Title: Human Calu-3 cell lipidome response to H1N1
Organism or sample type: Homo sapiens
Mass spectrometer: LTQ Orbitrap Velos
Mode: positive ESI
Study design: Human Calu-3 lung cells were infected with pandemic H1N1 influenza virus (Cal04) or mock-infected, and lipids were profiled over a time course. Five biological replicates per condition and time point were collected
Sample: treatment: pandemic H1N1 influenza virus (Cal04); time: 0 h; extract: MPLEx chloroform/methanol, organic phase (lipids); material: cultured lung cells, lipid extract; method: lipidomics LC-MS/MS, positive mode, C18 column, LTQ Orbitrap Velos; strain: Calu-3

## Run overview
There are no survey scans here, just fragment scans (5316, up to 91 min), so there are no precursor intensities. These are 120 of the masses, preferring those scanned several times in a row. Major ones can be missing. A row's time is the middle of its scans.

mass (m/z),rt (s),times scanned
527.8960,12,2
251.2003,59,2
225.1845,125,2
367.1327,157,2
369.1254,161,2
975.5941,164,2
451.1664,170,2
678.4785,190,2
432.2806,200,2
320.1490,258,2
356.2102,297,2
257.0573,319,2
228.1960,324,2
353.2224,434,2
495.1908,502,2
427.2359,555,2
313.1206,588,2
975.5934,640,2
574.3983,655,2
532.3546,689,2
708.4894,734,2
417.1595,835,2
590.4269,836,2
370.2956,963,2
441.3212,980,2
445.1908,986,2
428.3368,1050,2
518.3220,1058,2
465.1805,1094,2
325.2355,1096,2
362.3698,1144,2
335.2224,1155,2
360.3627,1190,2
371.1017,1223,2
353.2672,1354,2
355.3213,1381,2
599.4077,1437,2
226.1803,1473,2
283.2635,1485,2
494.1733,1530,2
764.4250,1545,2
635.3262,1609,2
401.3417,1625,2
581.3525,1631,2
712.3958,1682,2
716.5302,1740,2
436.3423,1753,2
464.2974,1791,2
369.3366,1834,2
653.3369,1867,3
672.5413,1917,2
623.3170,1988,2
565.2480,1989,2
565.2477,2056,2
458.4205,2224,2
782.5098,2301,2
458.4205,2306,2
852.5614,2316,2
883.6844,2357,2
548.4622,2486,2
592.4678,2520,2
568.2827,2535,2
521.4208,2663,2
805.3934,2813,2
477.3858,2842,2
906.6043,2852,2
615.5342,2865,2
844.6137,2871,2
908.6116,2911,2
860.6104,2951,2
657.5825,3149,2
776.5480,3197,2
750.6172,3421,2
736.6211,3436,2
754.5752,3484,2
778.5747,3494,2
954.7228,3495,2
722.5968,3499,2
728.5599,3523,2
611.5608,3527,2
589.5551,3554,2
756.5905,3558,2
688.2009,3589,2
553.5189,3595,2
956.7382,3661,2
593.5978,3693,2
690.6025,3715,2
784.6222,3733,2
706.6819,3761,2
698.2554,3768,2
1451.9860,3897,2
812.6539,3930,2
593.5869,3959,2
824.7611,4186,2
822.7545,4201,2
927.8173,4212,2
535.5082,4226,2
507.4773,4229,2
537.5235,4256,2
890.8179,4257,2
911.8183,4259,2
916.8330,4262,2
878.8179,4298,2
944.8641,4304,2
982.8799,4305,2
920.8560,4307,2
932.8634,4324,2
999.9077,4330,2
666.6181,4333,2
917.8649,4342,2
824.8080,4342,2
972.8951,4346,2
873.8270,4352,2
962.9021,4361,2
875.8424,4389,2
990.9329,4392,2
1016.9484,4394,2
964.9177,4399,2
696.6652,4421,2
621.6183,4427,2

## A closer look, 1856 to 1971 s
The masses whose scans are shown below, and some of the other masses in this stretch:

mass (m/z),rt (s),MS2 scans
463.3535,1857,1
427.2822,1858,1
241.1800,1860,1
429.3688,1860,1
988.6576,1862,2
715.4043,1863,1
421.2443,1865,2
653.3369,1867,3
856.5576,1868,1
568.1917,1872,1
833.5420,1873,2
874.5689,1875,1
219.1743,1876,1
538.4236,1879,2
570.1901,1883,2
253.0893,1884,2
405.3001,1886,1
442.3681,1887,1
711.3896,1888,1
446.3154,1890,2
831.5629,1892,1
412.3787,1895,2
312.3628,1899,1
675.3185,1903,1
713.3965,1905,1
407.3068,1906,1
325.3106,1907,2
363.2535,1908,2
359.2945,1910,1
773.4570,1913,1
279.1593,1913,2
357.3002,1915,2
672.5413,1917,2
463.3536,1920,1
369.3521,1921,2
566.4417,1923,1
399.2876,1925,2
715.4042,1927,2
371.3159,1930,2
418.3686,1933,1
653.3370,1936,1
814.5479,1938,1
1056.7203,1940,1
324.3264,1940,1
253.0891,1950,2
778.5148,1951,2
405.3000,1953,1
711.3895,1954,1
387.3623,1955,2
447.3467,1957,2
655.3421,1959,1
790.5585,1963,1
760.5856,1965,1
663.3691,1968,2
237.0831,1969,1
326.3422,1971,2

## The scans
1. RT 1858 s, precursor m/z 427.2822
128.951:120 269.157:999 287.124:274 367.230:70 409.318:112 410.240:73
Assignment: Ion formula probably C25H40NaO4+. This ion alone may not settle the call.

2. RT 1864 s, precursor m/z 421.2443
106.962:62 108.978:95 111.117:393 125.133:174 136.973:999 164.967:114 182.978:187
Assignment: Assigned product ions: 182.978 C4H7O4S2+, 164.967 C4H5O3S2+, 136.973 C3H5O2S2+, 125.133 C9H17+, 111.117 C8H15+, 108.978 C2H5OS2+. Ion C21H41O4S2+, likely [M+H]+ of C21H40O4S2; structure open.

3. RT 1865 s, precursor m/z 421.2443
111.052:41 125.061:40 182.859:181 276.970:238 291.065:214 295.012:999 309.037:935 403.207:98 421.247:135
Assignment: Composition C21H41O4S2+; not identified further. This scan alone may not settle the call. Much of the strong signal is not assigned to this ion.

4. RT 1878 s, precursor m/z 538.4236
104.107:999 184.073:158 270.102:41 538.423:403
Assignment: Peaks explained: 184.073 C5H15NO4P+, 104.107 C5H14NO+. Composition C28H61NO6P+; not identified further.

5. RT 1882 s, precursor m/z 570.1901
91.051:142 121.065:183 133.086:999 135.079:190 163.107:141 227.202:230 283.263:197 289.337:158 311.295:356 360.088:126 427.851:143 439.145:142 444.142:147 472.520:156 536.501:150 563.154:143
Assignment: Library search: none. No confident formula. Small ions: 163.107 C6H15N2O3+, 133.086 C6H13O3+, 121.065 C8H9O+. Commonly read as 133.086 (polyethylene glycol unit), though other structures fit.

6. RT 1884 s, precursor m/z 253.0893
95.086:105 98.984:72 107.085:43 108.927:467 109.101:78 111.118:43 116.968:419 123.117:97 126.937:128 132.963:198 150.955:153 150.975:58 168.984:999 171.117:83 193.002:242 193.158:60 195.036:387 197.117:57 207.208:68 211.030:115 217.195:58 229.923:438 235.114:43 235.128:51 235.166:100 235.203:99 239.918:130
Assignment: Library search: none. No confident formula. Small ions: 171.117 C13H15+, 123.117 C9H15+, 109.101 C8H13+, 95.086 C7H11+.

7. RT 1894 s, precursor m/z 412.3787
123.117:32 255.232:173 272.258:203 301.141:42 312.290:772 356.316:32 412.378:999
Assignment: Ion C25H50NO3+, likely [M+H]+ of C25H49NO3; structure open. Likely class: Fatty Acyls.
Ranked candidates for C25H49NO3 [M+H]+: CCCCCCCCCCCCCC(=O)OCCN1C(C)(C)CC(O)CC1(C)C (in silico) (0.18) | something else (0.82)

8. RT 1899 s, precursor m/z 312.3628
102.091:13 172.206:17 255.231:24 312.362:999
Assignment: Ion formula probably C21H46N+.

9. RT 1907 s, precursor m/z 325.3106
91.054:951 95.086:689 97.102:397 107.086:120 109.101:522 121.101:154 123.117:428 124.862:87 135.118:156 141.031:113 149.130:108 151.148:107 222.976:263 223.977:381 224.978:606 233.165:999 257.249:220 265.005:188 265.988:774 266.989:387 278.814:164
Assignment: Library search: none. No confident formula. Mass differences fit C5H8 to 257.249. Small ions: 123.117 C9H15+, 109.101 C8H13+, 97.102 C7H13+, 95.086 C7H11+, 91.054 C7H7+. Commonly read as 91.054 (benzyl or tropylium), though other structures fit.

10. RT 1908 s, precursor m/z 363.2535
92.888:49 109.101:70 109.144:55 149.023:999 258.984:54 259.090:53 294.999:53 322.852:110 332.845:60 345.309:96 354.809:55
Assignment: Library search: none. Candidate ion formulas, none certain: C22H35O4+, score 0.13. Small ions: 109.101 C8H13+.

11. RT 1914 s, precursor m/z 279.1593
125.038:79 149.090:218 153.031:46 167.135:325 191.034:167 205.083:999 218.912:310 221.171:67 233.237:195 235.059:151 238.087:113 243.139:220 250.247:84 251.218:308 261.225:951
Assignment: Composition C16H23O4+; not identified further. This scan alone may not settle the call. Much of the strong signal is not assigned to this ion.

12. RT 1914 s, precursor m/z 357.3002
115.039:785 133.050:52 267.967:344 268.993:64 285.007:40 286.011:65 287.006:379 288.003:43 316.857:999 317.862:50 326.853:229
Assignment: Ion formula probably C21H41O4+.

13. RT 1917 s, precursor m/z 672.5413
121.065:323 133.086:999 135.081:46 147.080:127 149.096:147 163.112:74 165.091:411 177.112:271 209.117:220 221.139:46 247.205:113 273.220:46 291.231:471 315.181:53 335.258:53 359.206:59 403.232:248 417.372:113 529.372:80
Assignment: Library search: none. Candidate ion formulas, none certain: C38H74NO8+, score 0.87. If right, neutral C38H73NO8, [M+H]+. Small ions: 163.112 C11H15O+, 149.096 C10H13O+, 133.086 C6H13O3+, 121.065 C8H9O+. Commonly read as 133.086 (polyethylene glycol unit), though other structures fit.

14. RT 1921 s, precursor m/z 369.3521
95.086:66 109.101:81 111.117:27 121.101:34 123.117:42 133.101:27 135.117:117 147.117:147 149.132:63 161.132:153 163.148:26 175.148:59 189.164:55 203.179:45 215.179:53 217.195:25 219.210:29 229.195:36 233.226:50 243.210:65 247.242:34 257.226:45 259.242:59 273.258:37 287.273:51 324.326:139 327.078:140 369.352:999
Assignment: Ion C27H45+, likely [M+H-H2O]+ of C27H46O; structure open. Likely class: Steroids and steroid derivatives.
Ranked candidates: 5-beta-cholestan-3-beta,6-beta-diol, CC(C)CCCC(C)C1CCC2C3CC(O)C4CC(O)CCC4(C)C3CCC12C as [M+H-2H2O]+ (0.04) | Cholesterol, CC(C)CCCC(C)C1CCC2C3CC=C4CC(O)CCC4(C)C3CCC12C as [M+H-H2O]+ (0.03) | CCCCCCC(C)C1CCC2C3CC=C4CC(O)CCC4(C)C3CCC12C as [M+H-H2O]+ (0.03) | something else (0.90)

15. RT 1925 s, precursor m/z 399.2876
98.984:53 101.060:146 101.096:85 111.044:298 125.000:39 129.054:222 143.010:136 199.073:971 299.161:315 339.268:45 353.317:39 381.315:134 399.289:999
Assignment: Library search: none. Candidate ion formulas, none certain: C24H40NaO3+, score 0.37. Small ions: 129.054 C6H9O3+, 111.044 C6H7O2+, 101.096 C6H13O+, 101.060 C5H9O2+.

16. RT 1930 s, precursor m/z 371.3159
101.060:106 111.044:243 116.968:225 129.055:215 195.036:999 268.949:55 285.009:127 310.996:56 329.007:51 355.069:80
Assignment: Assigned ions: 129.055 C6H9O3+, 111.044 C6H7O2+. Composition C22H43O4+; not identified further. Much of the strong signal is not assigned to this ion.

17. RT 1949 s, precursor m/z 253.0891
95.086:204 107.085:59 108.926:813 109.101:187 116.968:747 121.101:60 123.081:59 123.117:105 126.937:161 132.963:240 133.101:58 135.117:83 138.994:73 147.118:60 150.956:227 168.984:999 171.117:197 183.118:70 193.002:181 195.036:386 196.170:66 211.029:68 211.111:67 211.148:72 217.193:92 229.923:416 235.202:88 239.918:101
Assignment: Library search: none. No confident formula. Small ions: 171.117 C13H15+, 135.117 C10H15+, 123.117 C9H15+, 109.101 C8H13+, 95.086 C7H11+.

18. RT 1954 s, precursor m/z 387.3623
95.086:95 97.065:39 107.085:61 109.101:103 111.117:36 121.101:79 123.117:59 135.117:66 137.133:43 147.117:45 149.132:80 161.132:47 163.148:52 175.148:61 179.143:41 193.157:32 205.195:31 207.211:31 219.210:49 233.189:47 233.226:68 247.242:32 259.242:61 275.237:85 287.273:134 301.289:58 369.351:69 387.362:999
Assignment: Ion C27H47O+, likely [M+H]+ of C27H46O; structure open. Likely class: Steroids and steroid derivatives.
Ranked candidates for C27H46O [M+H]+: CC(C)CCCC(C)C1CCC2C3CCC4CC(O)CCC4(C)C3=CCC12C (0.11) | something else (0.89)

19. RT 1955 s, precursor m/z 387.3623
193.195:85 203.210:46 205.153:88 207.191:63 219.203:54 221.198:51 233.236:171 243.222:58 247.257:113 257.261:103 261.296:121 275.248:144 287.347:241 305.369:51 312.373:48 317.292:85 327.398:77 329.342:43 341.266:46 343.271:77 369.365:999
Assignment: Composition C27H47O+; not identified further. This scan alone may not settle the call. Much of the strong signal is not assigned to this ion.

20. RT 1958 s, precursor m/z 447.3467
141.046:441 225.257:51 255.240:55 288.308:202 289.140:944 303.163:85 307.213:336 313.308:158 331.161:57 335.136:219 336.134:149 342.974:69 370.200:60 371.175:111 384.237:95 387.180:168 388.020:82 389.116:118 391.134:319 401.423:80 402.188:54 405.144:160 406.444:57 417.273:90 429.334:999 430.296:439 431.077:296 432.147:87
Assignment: Ion formula probably C28H47O4+.

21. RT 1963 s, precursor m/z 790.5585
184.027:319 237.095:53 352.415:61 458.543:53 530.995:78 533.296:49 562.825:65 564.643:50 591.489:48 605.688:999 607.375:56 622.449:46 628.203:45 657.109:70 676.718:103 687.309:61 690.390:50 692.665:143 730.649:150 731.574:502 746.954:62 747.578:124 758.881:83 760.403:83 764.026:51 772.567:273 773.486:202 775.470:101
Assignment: Composition C42H81NO10P+; not identified further. This scan alone may not settle the call. Much of the strong signal is not assigned to this ion.

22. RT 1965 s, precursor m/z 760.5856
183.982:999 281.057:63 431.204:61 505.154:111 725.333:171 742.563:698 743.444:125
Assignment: Composition C42H83NO8P+; not identified further. Much of the strong signal is not assigned to this ion.

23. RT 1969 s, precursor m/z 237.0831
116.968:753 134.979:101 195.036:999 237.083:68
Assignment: Likely inorganic or metal-containing ion.

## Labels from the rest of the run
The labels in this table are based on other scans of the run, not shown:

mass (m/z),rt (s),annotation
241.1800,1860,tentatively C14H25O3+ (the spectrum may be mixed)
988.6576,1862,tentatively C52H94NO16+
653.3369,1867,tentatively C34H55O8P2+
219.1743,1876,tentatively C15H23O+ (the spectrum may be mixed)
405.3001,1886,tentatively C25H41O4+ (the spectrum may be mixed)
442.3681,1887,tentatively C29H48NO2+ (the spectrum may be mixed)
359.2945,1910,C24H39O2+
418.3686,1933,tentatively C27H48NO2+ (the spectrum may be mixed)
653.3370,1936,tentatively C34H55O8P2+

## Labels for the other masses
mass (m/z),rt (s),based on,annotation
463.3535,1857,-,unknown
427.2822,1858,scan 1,tentatively C25H40NaO4+
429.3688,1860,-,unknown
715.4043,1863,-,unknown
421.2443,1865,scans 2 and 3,probably C21H40O4S2 [M+H]+
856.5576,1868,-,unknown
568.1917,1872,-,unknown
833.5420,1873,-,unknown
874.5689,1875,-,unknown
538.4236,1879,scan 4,C28H61NO6P+
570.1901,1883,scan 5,unknown
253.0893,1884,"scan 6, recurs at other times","unknown (perhaps background, or a peak's tail)"
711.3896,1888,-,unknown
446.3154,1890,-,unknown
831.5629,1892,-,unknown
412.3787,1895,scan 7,probably C25H49NO3 [M+H]+
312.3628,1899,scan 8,tentatively C21H46N+
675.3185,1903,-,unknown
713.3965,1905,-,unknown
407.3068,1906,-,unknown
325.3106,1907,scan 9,unknown
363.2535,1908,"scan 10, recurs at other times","unknown (perhaps background, or a peak's tail)"
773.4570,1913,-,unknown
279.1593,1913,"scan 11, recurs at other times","probably C16H23O4+ (the spectrum may be mixed) (perhaps background, or a peak's tail)"
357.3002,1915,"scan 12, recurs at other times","tentatively C21H41O4+ (perhaps background, or a peak's tail)"
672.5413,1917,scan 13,unknown
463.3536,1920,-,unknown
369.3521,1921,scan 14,probably C27H46O [M+H-H2O]+
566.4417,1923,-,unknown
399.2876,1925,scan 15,unknown
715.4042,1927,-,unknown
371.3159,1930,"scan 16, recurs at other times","probably C22H43O4+ (the spectrum may be mixed) (perhaps background, or a peak's tail)"
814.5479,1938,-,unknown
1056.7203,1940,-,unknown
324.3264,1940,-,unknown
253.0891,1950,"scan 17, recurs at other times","unknown (perhaps background, or a peak's tail)"
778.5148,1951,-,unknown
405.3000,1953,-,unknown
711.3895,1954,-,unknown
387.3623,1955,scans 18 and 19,probably C27H46O [M+H]+
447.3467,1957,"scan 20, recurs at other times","tentatively C28H47O4+ (perhaps background, or a peak's tail)"
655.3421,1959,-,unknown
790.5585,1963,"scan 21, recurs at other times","probably C42H81NO10P+ (the spectrum may be mixed) (perhaps background, or a peak's tail)"
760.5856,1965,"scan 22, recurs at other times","probably C42H83NO8P+ (the spectrum may be mixed) (perhaps background, or a peak's tail)"
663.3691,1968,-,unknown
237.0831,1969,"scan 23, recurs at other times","probably an inorganic or metal-containing ion (perhaps background, or a peak's tail)"
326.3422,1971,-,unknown